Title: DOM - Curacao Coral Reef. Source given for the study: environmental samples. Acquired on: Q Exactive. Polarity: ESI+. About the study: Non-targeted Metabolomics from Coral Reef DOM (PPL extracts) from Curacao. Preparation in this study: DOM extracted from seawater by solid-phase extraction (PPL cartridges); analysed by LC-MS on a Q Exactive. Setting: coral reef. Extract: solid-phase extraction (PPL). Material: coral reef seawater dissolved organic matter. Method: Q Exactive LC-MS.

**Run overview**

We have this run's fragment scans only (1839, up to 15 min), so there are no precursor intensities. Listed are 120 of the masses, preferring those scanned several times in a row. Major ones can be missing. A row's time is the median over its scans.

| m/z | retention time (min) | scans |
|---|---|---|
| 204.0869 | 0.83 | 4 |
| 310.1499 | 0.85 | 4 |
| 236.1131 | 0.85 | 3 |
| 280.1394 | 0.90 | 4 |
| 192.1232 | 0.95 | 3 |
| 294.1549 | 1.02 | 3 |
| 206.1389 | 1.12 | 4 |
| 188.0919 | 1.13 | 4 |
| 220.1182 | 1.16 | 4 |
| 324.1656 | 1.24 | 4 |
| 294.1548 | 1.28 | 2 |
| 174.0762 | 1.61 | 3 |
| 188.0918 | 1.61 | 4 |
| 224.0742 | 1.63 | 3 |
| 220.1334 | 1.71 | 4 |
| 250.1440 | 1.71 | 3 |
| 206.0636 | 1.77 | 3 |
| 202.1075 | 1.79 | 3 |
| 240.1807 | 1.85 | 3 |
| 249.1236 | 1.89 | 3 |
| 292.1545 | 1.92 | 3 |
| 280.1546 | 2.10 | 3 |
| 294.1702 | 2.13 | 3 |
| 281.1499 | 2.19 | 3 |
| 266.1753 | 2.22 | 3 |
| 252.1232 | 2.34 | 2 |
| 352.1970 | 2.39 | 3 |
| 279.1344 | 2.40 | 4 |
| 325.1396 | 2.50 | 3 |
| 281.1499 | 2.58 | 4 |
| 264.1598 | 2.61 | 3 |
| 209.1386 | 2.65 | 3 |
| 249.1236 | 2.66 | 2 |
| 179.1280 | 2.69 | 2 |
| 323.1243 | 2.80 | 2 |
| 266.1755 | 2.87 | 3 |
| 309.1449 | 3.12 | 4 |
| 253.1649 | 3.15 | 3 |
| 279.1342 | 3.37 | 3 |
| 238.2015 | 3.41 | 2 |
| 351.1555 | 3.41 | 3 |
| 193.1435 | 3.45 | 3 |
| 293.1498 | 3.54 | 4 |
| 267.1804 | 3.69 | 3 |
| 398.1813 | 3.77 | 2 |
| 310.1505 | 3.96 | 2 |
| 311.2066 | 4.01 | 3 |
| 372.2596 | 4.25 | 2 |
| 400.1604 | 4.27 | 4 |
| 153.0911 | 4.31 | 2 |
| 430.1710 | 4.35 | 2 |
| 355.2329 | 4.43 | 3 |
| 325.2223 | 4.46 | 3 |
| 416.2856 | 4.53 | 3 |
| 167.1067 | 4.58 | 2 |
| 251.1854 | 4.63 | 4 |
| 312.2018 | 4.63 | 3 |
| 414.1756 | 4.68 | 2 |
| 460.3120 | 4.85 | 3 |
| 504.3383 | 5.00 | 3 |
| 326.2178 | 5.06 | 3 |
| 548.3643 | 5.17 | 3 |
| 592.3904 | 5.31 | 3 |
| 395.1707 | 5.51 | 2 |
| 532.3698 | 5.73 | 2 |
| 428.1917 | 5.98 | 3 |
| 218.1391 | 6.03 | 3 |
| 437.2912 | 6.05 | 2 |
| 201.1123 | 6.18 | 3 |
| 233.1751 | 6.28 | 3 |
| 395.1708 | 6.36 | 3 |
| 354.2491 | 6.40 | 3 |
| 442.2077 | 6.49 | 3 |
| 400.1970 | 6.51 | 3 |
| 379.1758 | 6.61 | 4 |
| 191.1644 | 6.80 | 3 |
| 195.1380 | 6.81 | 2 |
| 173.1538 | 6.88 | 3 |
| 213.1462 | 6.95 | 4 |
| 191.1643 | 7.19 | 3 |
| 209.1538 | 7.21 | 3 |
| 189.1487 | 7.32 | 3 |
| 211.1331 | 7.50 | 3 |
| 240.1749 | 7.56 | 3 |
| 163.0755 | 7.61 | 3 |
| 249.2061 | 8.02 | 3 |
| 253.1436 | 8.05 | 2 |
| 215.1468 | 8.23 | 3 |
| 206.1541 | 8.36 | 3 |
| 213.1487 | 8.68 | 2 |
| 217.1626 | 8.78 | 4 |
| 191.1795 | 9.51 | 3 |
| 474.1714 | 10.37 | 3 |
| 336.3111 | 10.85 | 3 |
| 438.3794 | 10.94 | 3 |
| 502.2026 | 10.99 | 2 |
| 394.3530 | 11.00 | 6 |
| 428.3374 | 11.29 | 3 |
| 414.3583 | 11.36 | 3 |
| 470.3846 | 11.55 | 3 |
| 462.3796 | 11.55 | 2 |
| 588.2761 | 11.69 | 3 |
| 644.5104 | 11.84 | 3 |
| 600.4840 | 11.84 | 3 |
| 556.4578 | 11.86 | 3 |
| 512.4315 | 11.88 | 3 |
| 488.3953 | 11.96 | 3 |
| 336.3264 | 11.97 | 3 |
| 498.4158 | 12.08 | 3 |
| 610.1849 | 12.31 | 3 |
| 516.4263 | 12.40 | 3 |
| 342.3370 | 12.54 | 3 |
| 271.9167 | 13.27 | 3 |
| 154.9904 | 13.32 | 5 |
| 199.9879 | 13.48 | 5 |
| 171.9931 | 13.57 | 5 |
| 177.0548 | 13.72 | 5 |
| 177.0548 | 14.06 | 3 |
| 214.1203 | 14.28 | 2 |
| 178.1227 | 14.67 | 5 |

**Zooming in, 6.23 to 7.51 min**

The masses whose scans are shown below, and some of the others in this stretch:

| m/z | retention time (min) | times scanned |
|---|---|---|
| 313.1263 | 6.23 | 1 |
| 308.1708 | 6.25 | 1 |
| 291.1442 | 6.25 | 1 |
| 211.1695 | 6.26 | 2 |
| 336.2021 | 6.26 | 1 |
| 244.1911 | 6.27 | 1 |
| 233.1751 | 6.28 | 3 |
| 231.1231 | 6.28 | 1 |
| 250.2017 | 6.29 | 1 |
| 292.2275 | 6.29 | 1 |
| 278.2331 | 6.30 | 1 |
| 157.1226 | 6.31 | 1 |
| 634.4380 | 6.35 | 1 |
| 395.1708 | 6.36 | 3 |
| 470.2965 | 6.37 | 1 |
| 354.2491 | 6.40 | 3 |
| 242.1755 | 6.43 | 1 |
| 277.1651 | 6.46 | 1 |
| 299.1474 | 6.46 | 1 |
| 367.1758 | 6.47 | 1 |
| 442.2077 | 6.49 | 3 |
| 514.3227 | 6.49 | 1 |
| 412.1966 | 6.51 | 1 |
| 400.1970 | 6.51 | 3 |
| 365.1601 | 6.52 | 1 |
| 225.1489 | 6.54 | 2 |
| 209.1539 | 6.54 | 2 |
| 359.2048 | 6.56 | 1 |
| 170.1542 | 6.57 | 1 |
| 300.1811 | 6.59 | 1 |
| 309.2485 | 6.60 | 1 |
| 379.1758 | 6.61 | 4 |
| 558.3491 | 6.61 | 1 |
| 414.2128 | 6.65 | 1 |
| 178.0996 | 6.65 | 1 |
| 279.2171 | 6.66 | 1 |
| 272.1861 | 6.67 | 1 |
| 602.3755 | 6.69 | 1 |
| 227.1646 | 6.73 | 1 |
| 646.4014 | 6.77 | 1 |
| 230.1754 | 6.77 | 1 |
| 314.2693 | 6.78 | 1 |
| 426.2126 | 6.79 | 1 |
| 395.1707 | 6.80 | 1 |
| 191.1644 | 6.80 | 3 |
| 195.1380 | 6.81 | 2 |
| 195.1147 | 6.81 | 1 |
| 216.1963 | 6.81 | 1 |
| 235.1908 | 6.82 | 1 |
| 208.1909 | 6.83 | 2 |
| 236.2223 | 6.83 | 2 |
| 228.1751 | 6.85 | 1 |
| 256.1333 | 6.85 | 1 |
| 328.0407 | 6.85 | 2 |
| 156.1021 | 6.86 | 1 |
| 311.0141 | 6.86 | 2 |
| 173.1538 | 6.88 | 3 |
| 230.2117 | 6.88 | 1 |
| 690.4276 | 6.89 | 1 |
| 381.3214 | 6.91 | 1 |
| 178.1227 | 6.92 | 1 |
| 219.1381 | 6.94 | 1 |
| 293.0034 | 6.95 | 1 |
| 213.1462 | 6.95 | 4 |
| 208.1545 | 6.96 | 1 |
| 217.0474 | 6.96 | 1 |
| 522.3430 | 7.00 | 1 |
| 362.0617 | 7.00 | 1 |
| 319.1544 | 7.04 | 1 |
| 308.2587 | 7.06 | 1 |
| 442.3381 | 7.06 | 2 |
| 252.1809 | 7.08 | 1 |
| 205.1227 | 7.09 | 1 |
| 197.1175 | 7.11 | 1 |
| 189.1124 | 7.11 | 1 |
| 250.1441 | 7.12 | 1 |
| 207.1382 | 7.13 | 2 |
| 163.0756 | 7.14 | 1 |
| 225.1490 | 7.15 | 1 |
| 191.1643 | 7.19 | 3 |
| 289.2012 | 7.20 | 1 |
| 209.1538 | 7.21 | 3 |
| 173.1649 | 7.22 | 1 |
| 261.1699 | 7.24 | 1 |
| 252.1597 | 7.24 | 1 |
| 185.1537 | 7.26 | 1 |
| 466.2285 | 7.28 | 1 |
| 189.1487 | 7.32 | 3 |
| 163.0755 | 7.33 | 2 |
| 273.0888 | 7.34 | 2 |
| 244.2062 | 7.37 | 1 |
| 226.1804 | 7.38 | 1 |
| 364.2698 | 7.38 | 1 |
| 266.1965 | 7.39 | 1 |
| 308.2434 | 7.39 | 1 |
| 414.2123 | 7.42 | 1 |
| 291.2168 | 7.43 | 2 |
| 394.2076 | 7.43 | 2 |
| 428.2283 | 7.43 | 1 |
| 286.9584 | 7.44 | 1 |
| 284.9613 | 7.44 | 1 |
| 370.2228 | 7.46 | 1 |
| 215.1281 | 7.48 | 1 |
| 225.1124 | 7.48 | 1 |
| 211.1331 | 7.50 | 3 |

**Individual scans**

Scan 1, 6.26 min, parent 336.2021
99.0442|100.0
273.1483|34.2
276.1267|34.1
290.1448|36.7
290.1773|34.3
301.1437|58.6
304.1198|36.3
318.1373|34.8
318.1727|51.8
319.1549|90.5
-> Tentative composition C15H30NO7+. This ion alone may not settle the call.

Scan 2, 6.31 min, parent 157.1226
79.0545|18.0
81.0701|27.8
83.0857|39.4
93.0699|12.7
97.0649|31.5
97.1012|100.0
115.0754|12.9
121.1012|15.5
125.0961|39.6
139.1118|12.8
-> Ion formula C9H17O2+; adduct and structure open. A better scan would help confirm this.
Annotated peaks:
  139.1118 C9H15O+ (H2O lost)
  125.0961 C8H13O+ (CH4O lost)
  121.1012 C9H13+ (2 H2O lost)
  115.0754 C6H11O2+ (C3H6 lost)
  97.1012 C7H13+ (C2H4O2 lost)
  97.0649 C6H9O+ (C3H8O lost)
  93.0699 C7H9+
  83.0857 C6H11+ (C3H6O2 lost)
  81.0701 C6H9+ (C3H8O2 lost)
  79.0545 C6H7+

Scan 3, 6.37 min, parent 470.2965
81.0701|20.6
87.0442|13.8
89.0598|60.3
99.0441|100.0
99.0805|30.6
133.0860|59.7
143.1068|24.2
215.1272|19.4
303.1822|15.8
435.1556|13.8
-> Likely formula C21H40O10 ([M+NH4]+, ion C21H44NO10+).
Annotated peaks:
  215.1272 C11H19O4+
  143.1068 C8H15O2+
  133.0860 C6H13O3+
  99.0805 C6H11O+
  99.0441 C5H7O2+
  89.0598 C4H9O2+
  87.0442 C4H7O2+
  81.0701 C6H9+

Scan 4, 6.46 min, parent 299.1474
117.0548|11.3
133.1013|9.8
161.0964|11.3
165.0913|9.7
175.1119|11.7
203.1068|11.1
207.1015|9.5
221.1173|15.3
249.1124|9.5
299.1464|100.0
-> Likely formula C13H24O6 ([M+Na]+, ion C13H24NaO6+). This ion alone may not settle the call.
Annotated peaks:
  299.1464 C13H24NaO6+ (precursor)
  221.1173 C13H17O3+
  207.1015 C12H15O3+
  203.1068 C13H15O2+
  175.1119 C12H15O+
  165.0913 C10H13O2+
  161.0964 C11H13O+
  133.1013 C10H13+
  117.0548 C5H9O3+

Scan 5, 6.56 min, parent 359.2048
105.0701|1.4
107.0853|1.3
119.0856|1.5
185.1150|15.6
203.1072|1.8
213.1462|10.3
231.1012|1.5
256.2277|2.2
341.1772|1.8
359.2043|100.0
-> Likely formula C16H32O7 ([M+Na]+, ion C16H32NaO7+). This ion alone may not settle the call.
Annotated peaks:
  359.2043 C16H32NaO7+ (precursor)
  213.1462 C10H22NaO3+
  203.1072 C13H15O2+
  185.1150 C8H18NaO3+
  119.0856 C9H11+
  107.0853 C8H11+
  105.0701 C8H9+

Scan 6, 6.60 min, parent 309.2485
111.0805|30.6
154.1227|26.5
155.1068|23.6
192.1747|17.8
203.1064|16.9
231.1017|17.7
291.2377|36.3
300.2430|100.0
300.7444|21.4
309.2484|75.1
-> Neutral losses: H2O to 291.2377. No formula scored well. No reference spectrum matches.

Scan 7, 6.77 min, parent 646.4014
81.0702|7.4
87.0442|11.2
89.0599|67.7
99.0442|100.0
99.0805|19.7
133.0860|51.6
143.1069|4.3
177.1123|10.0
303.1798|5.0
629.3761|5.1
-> Likely formula C29H56O14 ([M+NH4]+, ion C29H60NO14+). Likely class: Carboxylic acids and derivatives.
Structure candidates for C29H56O14 [M+NH4]+, most likely first:
  C#CCOCCOCCOCCOCCOCCOCCOCCOCCOCCOCCOCCOCCOCCO 0.21
  not listed 0.79
Annotated peaks:
  629.3761 C29H57O14+ (NH3 lost)
  303.1798 C15H27O6+
  177.1123 C8H17O4+
  143.1069 C8H15O2+
  133.0860 C6H13O3+
  99.0805 C6H11O+
  99.0442 C5H7O2+
  89.0599 C4H9O2+
  87.0442 C4H7O2+
  81.0702 C6H9+

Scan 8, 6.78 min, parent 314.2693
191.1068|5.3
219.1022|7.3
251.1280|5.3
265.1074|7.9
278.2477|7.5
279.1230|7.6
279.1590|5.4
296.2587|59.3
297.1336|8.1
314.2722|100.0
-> Neutral losses: H2O to 296.2587, 2 H2O to 278.2477. Tentative formulas, best first: C18H36NO3+, score 0.90. If right, neutral C18H35NO3, [M+H]+. Assuming C18H36NO3+: fragments: 296.2587 C18H34NO2+, 278.2477 C18H32NO+. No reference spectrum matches.

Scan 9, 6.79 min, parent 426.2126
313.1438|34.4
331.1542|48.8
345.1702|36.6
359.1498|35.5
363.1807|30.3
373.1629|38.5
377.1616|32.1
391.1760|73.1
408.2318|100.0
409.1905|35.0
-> Likely formula C21H28O8 ([M+NH4]+, ion C21H32NO8+).
Annotated peaks:
  391.1760 C21H27O7+ (H2O + NH3 lost)
  363.1807 C20H27O6+ (CH5NO2 lost)
  359.1498 C20H23O6+
  345.1702 C20H25O5+
  331.1542 C19H23O5+
  313.1438 C19H21O4+

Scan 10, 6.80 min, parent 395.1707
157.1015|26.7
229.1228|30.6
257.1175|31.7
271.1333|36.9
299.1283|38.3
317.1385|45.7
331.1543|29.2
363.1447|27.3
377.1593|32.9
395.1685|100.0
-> Likely formula C20H26O8 ([M+H]+, ion C20H27O8+).
Annotated peaks:
  395.1685 C20H27O8+ (precursor)
  377.1593 C20H25O7+ (H2O lost)
  363.1447 C19H23O7+ (CH4O lost)
  331.1543 C19H23O5+ (CH2O2 + H2O lost)
  317.1385 C18H21O5+ (C2H6O3 lost)
  299.1283 C18H19O4+
  271.1333 C17H19O3+
  257.1175 C16H17O3+
  229.1228 C15H17O2+
  157.1015 C12H13+

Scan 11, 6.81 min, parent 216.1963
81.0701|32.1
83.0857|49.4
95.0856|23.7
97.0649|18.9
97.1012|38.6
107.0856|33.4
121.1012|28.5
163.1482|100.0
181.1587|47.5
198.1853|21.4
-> Ion formula C12H26NO2+; adduct and structure open.
Annotated peaks:
  198.1853 C12H24NO+ (H2O lost)
  181.1587 C12H21O+ (H2O + NH3 lost)
  163.1482 C12H19+ (2 H2O + NH3 lost)
  121.1012 C9H13+
  107.0856 C8H11+
  97.1012 C7H13+
  97.0649 C6H9O+
  95.0856 C7H11+
  83.0857 C6H11+
  81.0701 C6H9+

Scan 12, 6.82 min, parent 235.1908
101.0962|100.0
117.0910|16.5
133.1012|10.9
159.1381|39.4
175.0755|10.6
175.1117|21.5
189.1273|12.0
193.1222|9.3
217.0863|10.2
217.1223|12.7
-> Likely formula C12H26O4 ([M+H]+, ion C12H27O4+).
Annotated peaks:
  159.1381 C9H19O2+ (C3H8O2 lost)
  133.1012 C10H13+
  117.0910 C6H13O2+
  101.0962 C6H13O+

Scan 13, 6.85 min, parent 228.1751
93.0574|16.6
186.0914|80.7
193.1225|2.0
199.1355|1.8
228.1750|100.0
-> Tentative composition C16H22N+. A better scan would help confirm this.

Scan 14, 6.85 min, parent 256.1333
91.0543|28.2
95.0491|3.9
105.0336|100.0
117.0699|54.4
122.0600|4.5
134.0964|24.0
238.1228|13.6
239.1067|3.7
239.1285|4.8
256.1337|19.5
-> Neutral formula C16H17NO2 ([M+H]+); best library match N-Benzoyl-L-phenylalaninol, SMILES O=C(NC(CO)Cc1ccccc1)c1ccccc1.
Annotated peaks:
  256.1337 C16H18NO2+ (precursor)
  239.1067 C16H15O2+ (NH3 lost)
  238.1228 C16H16NO+ (H2O lost)
  134.0964 C9H12N+
  122.0600 C7H8NO+ (piece *NC(=O)c1ccccc1)
  117.0699 C9H9+
  105.0336 C7H5O+ benzoyl
  95.0491 C6H7O+
  91.0543 C7H7+ benzyl/tropylium

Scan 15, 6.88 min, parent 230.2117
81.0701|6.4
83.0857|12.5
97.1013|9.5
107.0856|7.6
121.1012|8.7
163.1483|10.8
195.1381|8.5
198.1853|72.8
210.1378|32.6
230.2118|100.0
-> Likely formula C13H27NO2 ([M+H]+, ion C13H28NO2+).
Annotated peaks:
  230.2118 C13H28NO2+ (precursor)
  198.1853 C12H24NO+ (CH4O lost)
  163.1483 C12H19+
  121.1012 C9H13+
  107.0856 C8H11+
  97.1013 C7H13+
  83.0857 C6H11+
  81.0701 C6H9+

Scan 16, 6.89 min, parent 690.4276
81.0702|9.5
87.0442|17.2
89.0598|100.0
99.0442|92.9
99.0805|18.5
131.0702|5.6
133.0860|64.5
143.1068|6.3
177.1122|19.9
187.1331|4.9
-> Likely formula C31H60O15 ([M+NH4]+, ion C31H64NO15+).
Structure candidates for C31H60O15 [M+NH4]+, most likely first:
  C#CCOCCOCCOCCOCCOCCOCCOCCOCCOCCOCCOCCOCCOCCOCCO 0.19
  C=CC(=O)OCCOCCOCCOCCOCCOCCOCCOCCOCCOCCOCCOCCOCCOCC 0.06
  not listed 0.75
Annotated peaks:
  187.1331 C10H19O3+
  177.1122 C8H17O4+
  143.1068 C8H15O2+
  133.0860 C6H13O3+
  131.0702 C6H11O3+
  99.0805 C6H11O+
  99.0442 C5H7O2+
  89.0598 C4H9O2+
  87.0442 C4H7O2+
  81.0702 C6H9+

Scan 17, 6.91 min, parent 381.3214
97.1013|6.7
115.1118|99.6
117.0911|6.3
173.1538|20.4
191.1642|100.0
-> Ion formula C20H45O6+; adduct and structure open. Likely class: Organooxygen compounds.
Annotated peaks:
  191.1642 C10H23O3+
  173.1538 C10H21O2+
  117.0911 C6H13O2+
  115.1118 C7H15O+
  97.1013 C7H13+

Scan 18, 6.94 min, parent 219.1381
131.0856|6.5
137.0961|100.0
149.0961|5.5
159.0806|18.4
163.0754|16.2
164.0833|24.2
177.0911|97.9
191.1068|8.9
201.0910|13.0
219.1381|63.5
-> Ion formula C14H19O2+; adduct and structure open.
Annotated peaks:
  219.1381 C14H19O2+ (precursor)
  191.1068 C12H15O2+ (C2H4 lost)
  177.0911 C11H13O2+ (C3H6 lost)
  164.0833 C10H12O2+•
  163.0754 C10H11O2+ (C4H8 lost)
  159.0806 C11H11O+ (C3H8O lost)
  149.0961 C10H13O+ (C4H6O lost)
  137.0961 C9H13O+ (C5H6O lost)
  131.0856 C10H11+ (C4H8O2 lost)

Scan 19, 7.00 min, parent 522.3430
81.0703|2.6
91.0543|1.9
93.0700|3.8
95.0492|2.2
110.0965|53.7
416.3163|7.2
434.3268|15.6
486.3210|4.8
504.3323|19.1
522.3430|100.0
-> Ion formula C29H48NO7+; adduct and structure open.
Annotated peaks:
  522.3430 C29H48NO7+ (precursor)
  504.3323 C29H46NO6+ (H2O lost)
  486.3210 C29H44NO5+ (2 H2O lost)
  434.3268 C26H44NO4+ (C3H4O3 lost)
  416.3163 C26H42NO3+
  110.0965 C7H12N+
  95.0492 C6H7O+
  93.0700 C7H9+
  81.0703 C6H9+

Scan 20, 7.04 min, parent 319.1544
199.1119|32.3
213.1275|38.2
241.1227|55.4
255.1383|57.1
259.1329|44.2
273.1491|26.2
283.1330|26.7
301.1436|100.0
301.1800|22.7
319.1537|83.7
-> Ion formula C18H23O5+; adduct and structure open.
Annotated peaks:
  319.1537 C18H23O5+ (precursor)
  301.1436 C18H21O4+ (H2O lost)
  283.1330 C18H19O3+ (2 H2O lost)
  273.1491 C17H21O3+ (CH2O2 lost)
  259.1329 C16H19O3+ (C2H4O2 lost)
  255.1383 C17H19O2+ (CH2O2 + H2O lost)
  241.1227 C16H17O2+ (C2H6O3 lost)
  213.1275 C15H17O+
  199.1119 C14H15O+

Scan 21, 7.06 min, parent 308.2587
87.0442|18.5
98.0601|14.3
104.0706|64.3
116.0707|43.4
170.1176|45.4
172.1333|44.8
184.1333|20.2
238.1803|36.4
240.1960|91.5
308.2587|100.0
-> Ion formula C19H34NO2+; adduct and structure open.
Annotated peaks:
  308.2587 C19H34NO2+ (precursor)
  240.1960 C14H26NO2+ (C5H8 lost)
  238.1803 C14H24NO2+ (C5H10 lost)
  184.1333 C10H18NO2+
  172.1333 C9H18NO2+
  170.1176 C9H16NO2+
  116.0707 C5H10NO2+
  104.0706 C4H10NO2+
  98.0601 C5H8NO+
  87.0442 C4H7O2+

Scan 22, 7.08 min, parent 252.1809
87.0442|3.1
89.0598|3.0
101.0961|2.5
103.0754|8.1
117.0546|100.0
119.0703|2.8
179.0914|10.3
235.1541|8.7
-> Ion formula C11H26NO5+; adduct and structure open.
Annotated peaks:
  235.1541 C11H23O5+ (NH3 lost)
  179.0914 C7H15O5+ (C4H11N lost)
  117.0546 C5H9O3+
  103.0754 C5H11O2+

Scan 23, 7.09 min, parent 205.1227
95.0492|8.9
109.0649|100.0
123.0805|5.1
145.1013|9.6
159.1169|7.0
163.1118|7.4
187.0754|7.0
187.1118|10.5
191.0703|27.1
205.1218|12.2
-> Ion formula C13H17O2+; adduct and structure open.
Annotated peaks:
  205.1218 C13H17O2+ (precursor)
  187.1118 C13H15O+ (H2O lost)
  163.1118 C11H15O+ (C2H2O lost)
  159.1169 C12H15+ (CH2O2 lost)
  145.1013 C11H13+ (C2H4O2 lost)
  123.0805 C8H11O+ (C5H6O lost)
  109.0649 C7H9O+ (C6H8O lost)
  95.0492 C6H7O+

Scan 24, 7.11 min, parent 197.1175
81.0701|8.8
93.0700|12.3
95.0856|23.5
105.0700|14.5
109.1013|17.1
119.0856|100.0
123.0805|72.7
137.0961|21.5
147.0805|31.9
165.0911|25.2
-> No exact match. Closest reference: Methyl jasmonate, CCC=CCC1C(=O)CCC1CC(=O)OC ([M+H]+ 225.1485), shifted by -28.0313 (-C2H4). That gives C11H16O3 ([M+H]+). The link is tentative.
Annotated peaks:
  165.0911 C10H13O2+ (CH4O lost)
  147.0805 C10H11O+
  137.0961 C9H13O+ (C2H4O2 lost)
  123.0805 C8H11O+ (C3H6O2 lost)
  119.0856 C9H11+ (C2H6O3 lost)
  109.1013 C8H13+ (C3H4O3 lost)
  105.0700 C8H9+ (C3H8O3 lost)
  95.0856 C7H11+
  93.0700 C7H9+
  81.0701 C6H9+

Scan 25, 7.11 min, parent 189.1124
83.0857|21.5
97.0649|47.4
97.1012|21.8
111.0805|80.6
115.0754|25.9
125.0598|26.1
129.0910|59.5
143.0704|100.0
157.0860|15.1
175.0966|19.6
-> Likely formula C9H16O4 ([M+H]+, ion C9H17O4+).
Annotated peaks:
  175.0966 C8H15O4+ (CH2 lost)
  157.0860 C8H13O3+ (CH4O lost)
  143.0704 C7H11O3+ (C2H6O lost)
  129.0910 C7H13O2+ (C2H4O2 lost)
  125.0598 C7H9O2+
  115.0754 C6H11O2+ (C3H6O2 lost)
  111.0805 C7H11O+ (C2H6O3 lost)
  97.1012 C7H13+ (C2H4O4 lost)
  97.0649 C6H9O+ (C3H8O3 lost)
  83.0857 C6H11+

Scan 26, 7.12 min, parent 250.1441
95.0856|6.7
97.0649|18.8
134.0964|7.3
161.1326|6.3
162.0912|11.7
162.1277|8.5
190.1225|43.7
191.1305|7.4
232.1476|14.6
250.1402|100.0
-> Neutral losses: C2H4O2 to 190.1225. Low-mass fragments fit 162.1277 C11H16N+, 161.1326 C12H17+, 134.0964 C9H12N+, 97.0649 C6H9O+, 95.0856 C7H11+. No formula scored well. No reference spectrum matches.

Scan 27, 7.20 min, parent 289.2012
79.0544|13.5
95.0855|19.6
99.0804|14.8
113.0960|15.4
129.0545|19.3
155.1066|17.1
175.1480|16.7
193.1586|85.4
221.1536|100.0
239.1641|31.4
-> Likely formula C15H28O5 ([M+H]+, ion C15H29O5+).
Annotated peaks:
  239.1641 C14H23O3+
  221.1536 C14H21O2+
  193.1586 C13H21O+
  175.1480 C13H19+
  155.1066 C9H15O2+
  129.0545 C6H9O3+
  113.0960 C7H13O+
  99.0804 C6H11O+
  95.0855 C7H11+
  79.0544 C6H7+

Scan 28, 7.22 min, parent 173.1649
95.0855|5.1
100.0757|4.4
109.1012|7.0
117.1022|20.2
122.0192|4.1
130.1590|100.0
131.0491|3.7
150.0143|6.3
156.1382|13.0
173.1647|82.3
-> Likely formula C9H20N2O ([M+H]+, ion C9H21N2O+).
Structure candidates for C9H20N2O [M+H]+, most likely first:
  1,1-dibutylurea, CCCCN(CCCC)C(N)=O 0.46
  not listed 0.54
Annotated peaks:
  173.1647 C9H21N2O+ (precursor)
  156.1382 C9H18NO+ (NH3 lost)
  130.1590 C8H20N+ (HNCO lost)
  117.1022 C5H13N2O+ (C4H8 lost)
  109.1012 C8H13+
  100.0757 C5H10NO+ (C4H11N lost)
  95.0855 C7H11+

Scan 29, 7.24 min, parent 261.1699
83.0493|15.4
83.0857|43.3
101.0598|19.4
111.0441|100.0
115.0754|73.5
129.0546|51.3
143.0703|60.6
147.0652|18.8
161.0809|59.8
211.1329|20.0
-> Likely formula C13H24O5 ([M+H]+, ion C13H25O5+).
Structure candidates for C13H24O5 [M+H]+, most likely first:
  6-O-(6-hydroxyhexyl) 1-O-methyl hexanedioate, COC(=O)CCCCC(=O)OCCCCCCO 0.10
  not listed 0.90
Annotated peaks:
  211.1329 C12H19O3+
  161.0809 C7H13O4+
  147.0652 C6H11O4+
  143.0703 C7H11O3+
  129.0546 C6H9O3+
  115.0754 C6H11O2+
  111.0441 C6H7O2+
  101.0598 C5H9O2+
  83.0857 C6H11+
  83.0493 C5H7O+

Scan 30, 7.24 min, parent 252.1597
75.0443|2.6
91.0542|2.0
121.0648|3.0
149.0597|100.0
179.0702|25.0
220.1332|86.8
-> Likely formula C14H21NO3 ([M+H]+, ion C14H22NO3+). Likely class: Benzene and substituted derivatives.
Structure candidates for C14H21NO3 [M+H]+, most likely first:
  CCN(CC)C(=O)c1cccc(C(OC)OC)c1 (in silico) 0.14
  N,N-diethyl-4-methoxy-3-(methoxymethyl)benzamide, CCN(CC)C(=O)c1ccc(OC)c(COC)c1 0.04
  not listed 0.82
Annotated peaks:
  220.1332 C13H18NO2+ (CH4O lost)
  179.0702 C10H11O3+ (C4H11N lost)
  149.0597 C9H9O2+

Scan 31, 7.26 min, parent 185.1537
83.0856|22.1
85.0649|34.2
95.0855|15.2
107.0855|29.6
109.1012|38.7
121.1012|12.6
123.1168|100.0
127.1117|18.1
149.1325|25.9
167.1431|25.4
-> Likely formula C11H20O2 ([M+H]+, ion C11H21O2+).
Annotated peaks:
  167.1431 C11H19O+ (H2O lost)
  149.1325 C11H17+ (2 H2O lost)
  127.1117 C8H15O+ (C3H6O lost)
  123.1168 C9H15+ (C2H6O2 lost)
  121.1012 C9H13+
  109.1012 C8H13+ (C3H8O2 lost)
  107.0855 C8H11+
  95.0855 C7H11+ (C4H10O2 lost)
  85.0649 C5H9O+
  83.0856 C6H11+

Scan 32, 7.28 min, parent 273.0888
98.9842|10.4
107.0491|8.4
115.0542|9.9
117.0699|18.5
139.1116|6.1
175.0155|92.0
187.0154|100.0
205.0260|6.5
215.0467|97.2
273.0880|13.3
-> Tentative composition C14H18KO3+. This ion alone may not settle the call.
Annotated peaks:
  273.0880 C14H18KO3+ (precursor)
  215.0467 C11H12KO2+ (C3H6O lost)
  205.0260 C9H10KO3+ (C5H8 lost)
  187.0154 C9H8KO2+ (C5H10O lost)
  175.0155 C8H8KO2+ (C6H10O lost)
  139.1116 C9H15O+
  117.0699 C9H9+
  115.0542 C9H7+
  107.0491 C7H7O+
  98.9842 C2H4KO2+

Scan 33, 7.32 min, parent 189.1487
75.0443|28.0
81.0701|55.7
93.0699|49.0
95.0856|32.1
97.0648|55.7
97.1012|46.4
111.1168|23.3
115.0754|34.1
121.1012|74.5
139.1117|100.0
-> Likely formula C10H20O3 ([M+H]+, ion C10H21O3+).
Structure candidates for C10H20O3 [M+H]+, most likely first:
  methyl (3r)-3-hydroxynonanoate, CCCCCCC(O)CC(=O)OC 0.15
  not listed 0.85
Annotated peaks:
  139.1117 C9H15O+
  121.1012 C9H13+
  115.0754 C6H11O2+ (C4H10O lost)
  111.1168 C8H15+ (C2H6O3 lost)
  97.1012 C7H13+ (C3H8O3 lost)
  97.0648 C6H9O+
  95.0856 C7H11+
  93.0699 C7H9+
  81.0701 C6H9+
  75.0443 C3H7O2+

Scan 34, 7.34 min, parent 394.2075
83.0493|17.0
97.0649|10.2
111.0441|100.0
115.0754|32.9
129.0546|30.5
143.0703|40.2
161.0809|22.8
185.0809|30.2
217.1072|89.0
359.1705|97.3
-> Likely formula C17H28O9 ([M+NH4]+, ion C17H32NO9+).
Annotated peaks:
  359.1705 C17H27O8+ (H2O + NH3 lost)
  217.1072 C10H17O5+
  185.0809 C9H13O4+
  161.0809 C7H13O4+
  143.0703 C7H11O3+
  129.0546 C6H9O3+
  115.0754 C6H11O2+
  111.0441 C6H7O2+
  97.0649 C6H9O+
  83.0493 C5H7O+

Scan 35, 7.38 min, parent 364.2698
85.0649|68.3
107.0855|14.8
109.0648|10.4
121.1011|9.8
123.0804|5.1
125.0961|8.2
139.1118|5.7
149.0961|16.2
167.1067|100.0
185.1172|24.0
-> Likely formula C18H34O6 ([M+NH4]+, ion C18H38NO6+).
Annotated peaks:
  185.1172 C10H17O3+
  167.1067 C10H15O2+
  149.0961 C10H13O+
  139.1118 C9H15O+
  125.0961 C8H13O+
  123.0804 C8H11O+
  121.1011 C9H13+
  109.0648 C7H9O+
  107.0855 C8H11+
  85.0649 C5H9O+

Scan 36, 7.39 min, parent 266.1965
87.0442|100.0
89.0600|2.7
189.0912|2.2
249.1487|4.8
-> Tentative formulas, best first: C12H28NO5+, score 0.76. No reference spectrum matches.

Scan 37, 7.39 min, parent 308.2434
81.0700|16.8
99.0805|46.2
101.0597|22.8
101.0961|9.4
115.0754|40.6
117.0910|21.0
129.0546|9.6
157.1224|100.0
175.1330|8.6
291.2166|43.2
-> Likely formula C15H30O5 ([M+NH4]+, ion C15H34NO5+).
Annotated peaks:
  291.2166 C15H31O5+ (NH3 lost)
  175.1330 C9H19O3+
  157.1224 C9H17O2+
  129.0546 C6H9O3+
  117.0910 C6H13O2+
  115.0754 C6H11O2+
  101.0961 C6H13O+
  101.0597 C5H9O2+
  99.0805 C6H11O+
  81.0700 C6H9+

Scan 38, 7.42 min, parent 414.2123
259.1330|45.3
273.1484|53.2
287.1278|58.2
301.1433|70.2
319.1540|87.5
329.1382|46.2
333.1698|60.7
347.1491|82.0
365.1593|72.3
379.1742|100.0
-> Likely formula C20H28O8 ([M+NH4]+, ion C20H32NO8+).
Annotated peaks:
  379.1742 C20H27O7+ (H2O + NH3 lost)
  365.1593 C19H25O7+
  347.1491 C19H23O6+
  333.1698 C19H25O5+
  329.1382 C19H21O5+
  319.1540 C18H23O5+
  301.1433 C18H21O4+
  287.1278 C17H19O4+
  273.1484 C17H21O3+

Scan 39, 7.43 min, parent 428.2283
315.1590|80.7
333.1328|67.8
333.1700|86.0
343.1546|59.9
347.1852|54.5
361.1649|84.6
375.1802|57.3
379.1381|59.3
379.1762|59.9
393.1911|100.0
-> Likely formula C21H30O8 ([M+NH4]+, ion C21H34NO8+).
Annotated peaks:
  393.1911 C21H29O7+ (H2O + NH3 lost)
  379.1762 C20H27O7+
  375.1802 C21H27O6+ (2 H2O + NH3 lost)
  361.1649 C20H25O6+
  347.1852 C20H27O5+
  343.1546 C20H23O5+
  333.1700 C19H25O5+
  333.1328 C18H21O6+
  315.1590 C19H23O4+

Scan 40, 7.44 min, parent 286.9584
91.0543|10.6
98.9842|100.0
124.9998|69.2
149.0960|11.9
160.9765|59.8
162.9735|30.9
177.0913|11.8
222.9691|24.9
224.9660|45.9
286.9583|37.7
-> Likely formula C6H12Cl3O4P ([M+H]+, ion C6H13Cl3O4P+). The selected precursor is its M+2 isotope peak.

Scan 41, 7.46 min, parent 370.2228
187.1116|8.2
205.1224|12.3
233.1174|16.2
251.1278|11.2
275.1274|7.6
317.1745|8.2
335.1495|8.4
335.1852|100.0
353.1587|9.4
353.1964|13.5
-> Likely formula C19H28O6 ([M+NH4]+, ion C19H32NO6+).
Annotated peaks:
  353.1964 C19H29O6+ (NH3 lost)
  335.1852 C19H27O5+ (H2O + NH3 lost)
  317.1745 C19H25O4+ (2 H2O + NH3 lost)
  275.1274 C16H19O4+
  251.1278 C14H19O4+
  205.1224 C13H17O2+
  187.1116 C13H15O+

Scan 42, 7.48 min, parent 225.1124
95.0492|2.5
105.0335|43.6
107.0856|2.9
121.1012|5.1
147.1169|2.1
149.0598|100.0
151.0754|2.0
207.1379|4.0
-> Likely formula C12H16O4 ([M+H]+, ion C12H17O4+).
Structure candidates for C12H16O4 [M+H]+, most likely first:
  2-(2-methoxyethoxy)ethyl benzoate, COCCOCCOC(=O)c1ccccc1 0.48
  not listed 0.52
Annotated peaks:
  149.0598 C9H9O2+ (C3H8O2 lost)
  121.1012 C9H13+
  105.0335 C7H5O+

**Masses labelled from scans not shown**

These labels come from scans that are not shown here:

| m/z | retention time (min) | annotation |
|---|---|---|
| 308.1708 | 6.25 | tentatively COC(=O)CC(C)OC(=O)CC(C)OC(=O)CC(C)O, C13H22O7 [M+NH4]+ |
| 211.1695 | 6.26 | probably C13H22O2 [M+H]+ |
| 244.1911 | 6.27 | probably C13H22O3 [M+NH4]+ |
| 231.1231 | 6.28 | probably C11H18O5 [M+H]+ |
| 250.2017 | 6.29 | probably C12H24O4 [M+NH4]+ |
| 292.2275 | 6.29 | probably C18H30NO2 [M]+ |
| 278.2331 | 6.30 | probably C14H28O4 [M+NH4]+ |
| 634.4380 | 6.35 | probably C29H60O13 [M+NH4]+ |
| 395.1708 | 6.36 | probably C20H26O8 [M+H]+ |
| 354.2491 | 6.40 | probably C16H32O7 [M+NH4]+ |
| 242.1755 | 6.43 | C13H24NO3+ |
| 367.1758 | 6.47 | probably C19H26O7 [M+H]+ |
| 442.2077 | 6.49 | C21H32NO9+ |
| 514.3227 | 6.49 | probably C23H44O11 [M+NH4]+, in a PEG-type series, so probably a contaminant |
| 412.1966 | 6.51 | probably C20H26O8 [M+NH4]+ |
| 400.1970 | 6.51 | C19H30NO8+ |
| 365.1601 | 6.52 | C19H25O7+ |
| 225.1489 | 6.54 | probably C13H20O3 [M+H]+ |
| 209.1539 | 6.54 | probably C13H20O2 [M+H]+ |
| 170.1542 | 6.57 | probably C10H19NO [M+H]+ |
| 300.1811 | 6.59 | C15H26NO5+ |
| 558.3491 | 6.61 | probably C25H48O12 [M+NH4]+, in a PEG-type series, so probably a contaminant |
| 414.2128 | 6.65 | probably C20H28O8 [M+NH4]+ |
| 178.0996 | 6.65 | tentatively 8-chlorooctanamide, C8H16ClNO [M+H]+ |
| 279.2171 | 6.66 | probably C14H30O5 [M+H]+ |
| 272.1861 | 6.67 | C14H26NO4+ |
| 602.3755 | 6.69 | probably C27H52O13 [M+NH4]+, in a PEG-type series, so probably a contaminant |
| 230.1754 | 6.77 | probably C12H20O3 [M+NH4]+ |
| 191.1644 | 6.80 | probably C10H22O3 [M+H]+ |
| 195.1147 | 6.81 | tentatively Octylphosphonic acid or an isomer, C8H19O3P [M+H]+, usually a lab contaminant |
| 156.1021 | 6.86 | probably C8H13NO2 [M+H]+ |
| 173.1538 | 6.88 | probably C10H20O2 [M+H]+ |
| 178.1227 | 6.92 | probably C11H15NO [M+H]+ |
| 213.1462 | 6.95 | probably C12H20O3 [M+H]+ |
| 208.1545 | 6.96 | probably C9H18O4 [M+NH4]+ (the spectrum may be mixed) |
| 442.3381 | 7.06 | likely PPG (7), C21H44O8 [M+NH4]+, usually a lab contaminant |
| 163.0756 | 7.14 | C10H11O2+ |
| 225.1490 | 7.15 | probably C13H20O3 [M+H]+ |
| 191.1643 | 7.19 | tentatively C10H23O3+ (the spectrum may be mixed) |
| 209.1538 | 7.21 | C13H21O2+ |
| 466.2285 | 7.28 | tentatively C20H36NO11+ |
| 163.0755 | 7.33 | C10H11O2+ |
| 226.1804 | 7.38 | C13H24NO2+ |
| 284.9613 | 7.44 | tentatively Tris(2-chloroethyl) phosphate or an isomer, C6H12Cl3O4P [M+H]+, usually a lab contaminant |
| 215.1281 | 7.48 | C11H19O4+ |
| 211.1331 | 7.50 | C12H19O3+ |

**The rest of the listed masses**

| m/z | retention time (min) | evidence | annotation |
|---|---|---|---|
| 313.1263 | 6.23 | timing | probably [M+Na]+ of the molecule that gives 308.1708 (tentatively COC(=O)CC(C)OC(=O)CC(C)OC(=O)CC(C)O) |
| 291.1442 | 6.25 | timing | probably [M+H]+ of the molecule that gives 308.1708 (tentatively COC(=O)CC(C)OC(=O)CC(C)OC(=O)CC(C)O) |
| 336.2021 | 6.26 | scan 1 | tentatively C15H30NO7+ |
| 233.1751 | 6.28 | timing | probably [M+H]+ of the molecule that gives 250.2017 (C12H24O4) |
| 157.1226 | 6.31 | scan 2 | probably C9H17O2+ |
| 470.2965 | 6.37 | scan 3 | probably C21H40O10 [M+NH4]+, in a PEG-type series, so probably a contaminant |
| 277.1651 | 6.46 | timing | probably [M+H]+ of the molecule that gives 299.1474 (C13H24O6) |
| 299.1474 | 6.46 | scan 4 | probably C13H24O6 [M+Na]+ |
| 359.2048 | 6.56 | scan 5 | probably C16H32O7 [M+Na]+ |
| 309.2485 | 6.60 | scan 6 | unknown |
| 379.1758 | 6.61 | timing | probably [M+H-H2O]+ of the molecule that gives 414.2128 (C20H28O8) |
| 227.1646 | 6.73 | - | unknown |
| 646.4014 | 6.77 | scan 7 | probably C29H56O14 [M+NH4]+, in a PEG-type series, so probably a contaminant |
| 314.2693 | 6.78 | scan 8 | unknown |
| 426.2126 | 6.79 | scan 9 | probably C21H28O8 [M+NH4]+ |
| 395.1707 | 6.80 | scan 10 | probably C20H26O8 [M+H]+ |
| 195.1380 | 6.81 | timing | probably [M+H-H2O]+ of the molecule that gives 230.1754 (C12H20O3) |
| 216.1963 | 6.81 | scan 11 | C12H26NO2+ |
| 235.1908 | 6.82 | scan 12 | probably C12H26O4 [M+H]+ |
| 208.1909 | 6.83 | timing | probably [M+NH4]+ of the molecule that gives 191.1644 (C10H22O3) |
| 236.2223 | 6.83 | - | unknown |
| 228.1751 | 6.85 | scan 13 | tentatively C16H22N+ |
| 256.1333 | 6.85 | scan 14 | putatively N-Benzoyl-L-phenylalaninol, C16H17NO2 [M+H]+ |
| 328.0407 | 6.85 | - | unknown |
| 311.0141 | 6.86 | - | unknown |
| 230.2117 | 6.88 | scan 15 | probably C13H27NO2 [M+H]+ |
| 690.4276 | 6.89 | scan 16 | probably C31H60O15 [M+NH4]+, in a PEG-type series, so probably a contaminant |
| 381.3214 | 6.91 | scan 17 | C20H45O6+ |
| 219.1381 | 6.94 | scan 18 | C14H19O2+ |
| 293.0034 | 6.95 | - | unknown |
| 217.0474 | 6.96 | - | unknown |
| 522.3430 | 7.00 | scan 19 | C29H48NO7+ |
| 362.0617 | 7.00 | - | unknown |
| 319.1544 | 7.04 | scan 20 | C18H23O5+ |
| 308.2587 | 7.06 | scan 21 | C19H34NO2+ |
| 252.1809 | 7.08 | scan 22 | C11H26NO5+ |
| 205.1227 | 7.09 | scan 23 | C13H17O2+ |
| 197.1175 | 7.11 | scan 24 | probably C11H16O3 [M+H]+ |
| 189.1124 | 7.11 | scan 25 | probably C9H16O4 [M+H]+ |
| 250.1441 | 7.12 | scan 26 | unknown |
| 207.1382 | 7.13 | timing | probably [M+H-H2O]+ of the molecule that gives 225.1490 (C13H20O3) |
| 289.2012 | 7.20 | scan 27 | probably C15H28O5 [M+H]+ |
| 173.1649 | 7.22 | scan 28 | probably C9H20N2O [M+H]+ |
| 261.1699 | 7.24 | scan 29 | probably C13H24O5 [M+H]+ |
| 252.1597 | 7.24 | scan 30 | probably C14H21NO3 [M+H]+ |
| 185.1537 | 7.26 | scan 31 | probably C11H20O2 [M+H]+ |
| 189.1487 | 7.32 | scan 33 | probably C10H20O3 [M+H]+ |
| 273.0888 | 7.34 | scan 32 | tentatively C14H18KO3+ |
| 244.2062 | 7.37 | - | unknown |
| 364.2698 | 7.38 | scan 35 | probably C18H34O6 [M+NH4]+ |
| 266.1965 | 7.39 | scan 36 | unknown |
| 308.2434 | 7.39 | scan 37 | probably C15H30O5 [M+NH4]+ |
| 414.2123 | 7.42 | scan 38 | probably C20H28O8 [M+NH4]+ |
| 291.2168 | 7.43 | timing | probably [M+H]+ of the molecule that gives 308.2434 (C15H30O5) |
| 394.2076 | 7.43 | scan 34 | probably C17H28O9 [M+NH4]+ |
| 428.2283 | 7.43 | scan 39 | probably C21H30O8 [M+NH4]+ |
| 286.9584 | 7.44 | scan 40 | perhaps an isotope peak of C6H13Cl3O4P+ |
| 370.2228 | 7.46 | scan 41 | probably C19H28O6 [M+NH4]+ |
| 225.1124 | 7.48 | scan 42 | probably C12H16O4 [M+H]+ |

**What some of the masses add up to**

- At 6.25 min, 3 masses probably come from one molecule, tentatively COC(=O)CC(C)OC(=O)CC(C)OC(=O)CC(C)O (C13H22O7): 308.1708 [M+NH4]+, 291.1442 [M+H]+ and 313.1263 [M+Na]+.
- At 6.29 min, 2 masses probably come from one molecule, C12H24O4: 250.2017 [M+NH4]+ and 233.1751 [M+H]+.
- At 6.46 min, 2 masses probably come from one molecule, C13H24O6: 299.1474 [M+Na]+ and 277.1651 [M+H]+.
- At 6.65 min, 2 masses probably come from one molecule, C20H28O8: 414.2128 [M+NH4]+ and 379.1758 [M+H-H2O]+.
- At 6.77 min, 2 masses probably come from one molecule, C12H20O3: 230.1754 [M+NH4]+ and 195.1380 [M+H-H2O]+.
- At 6.80 min, 2 masses probably come from one molecule, C10H22O3: 191.1644 [M+H]+ and 208.1909 [M+NH4]+.
- At 7.15 min, 2 masses probably come from one molecule, C13H20O3: 225.1490 [M+H]+ and 207.1382 [M+H-H2O]+.
- At 7.39 min, 2 masses probably come from one molecule, C15H30O5: 308.2434 [M+NH4]+ and 291.2168 [M+H]+.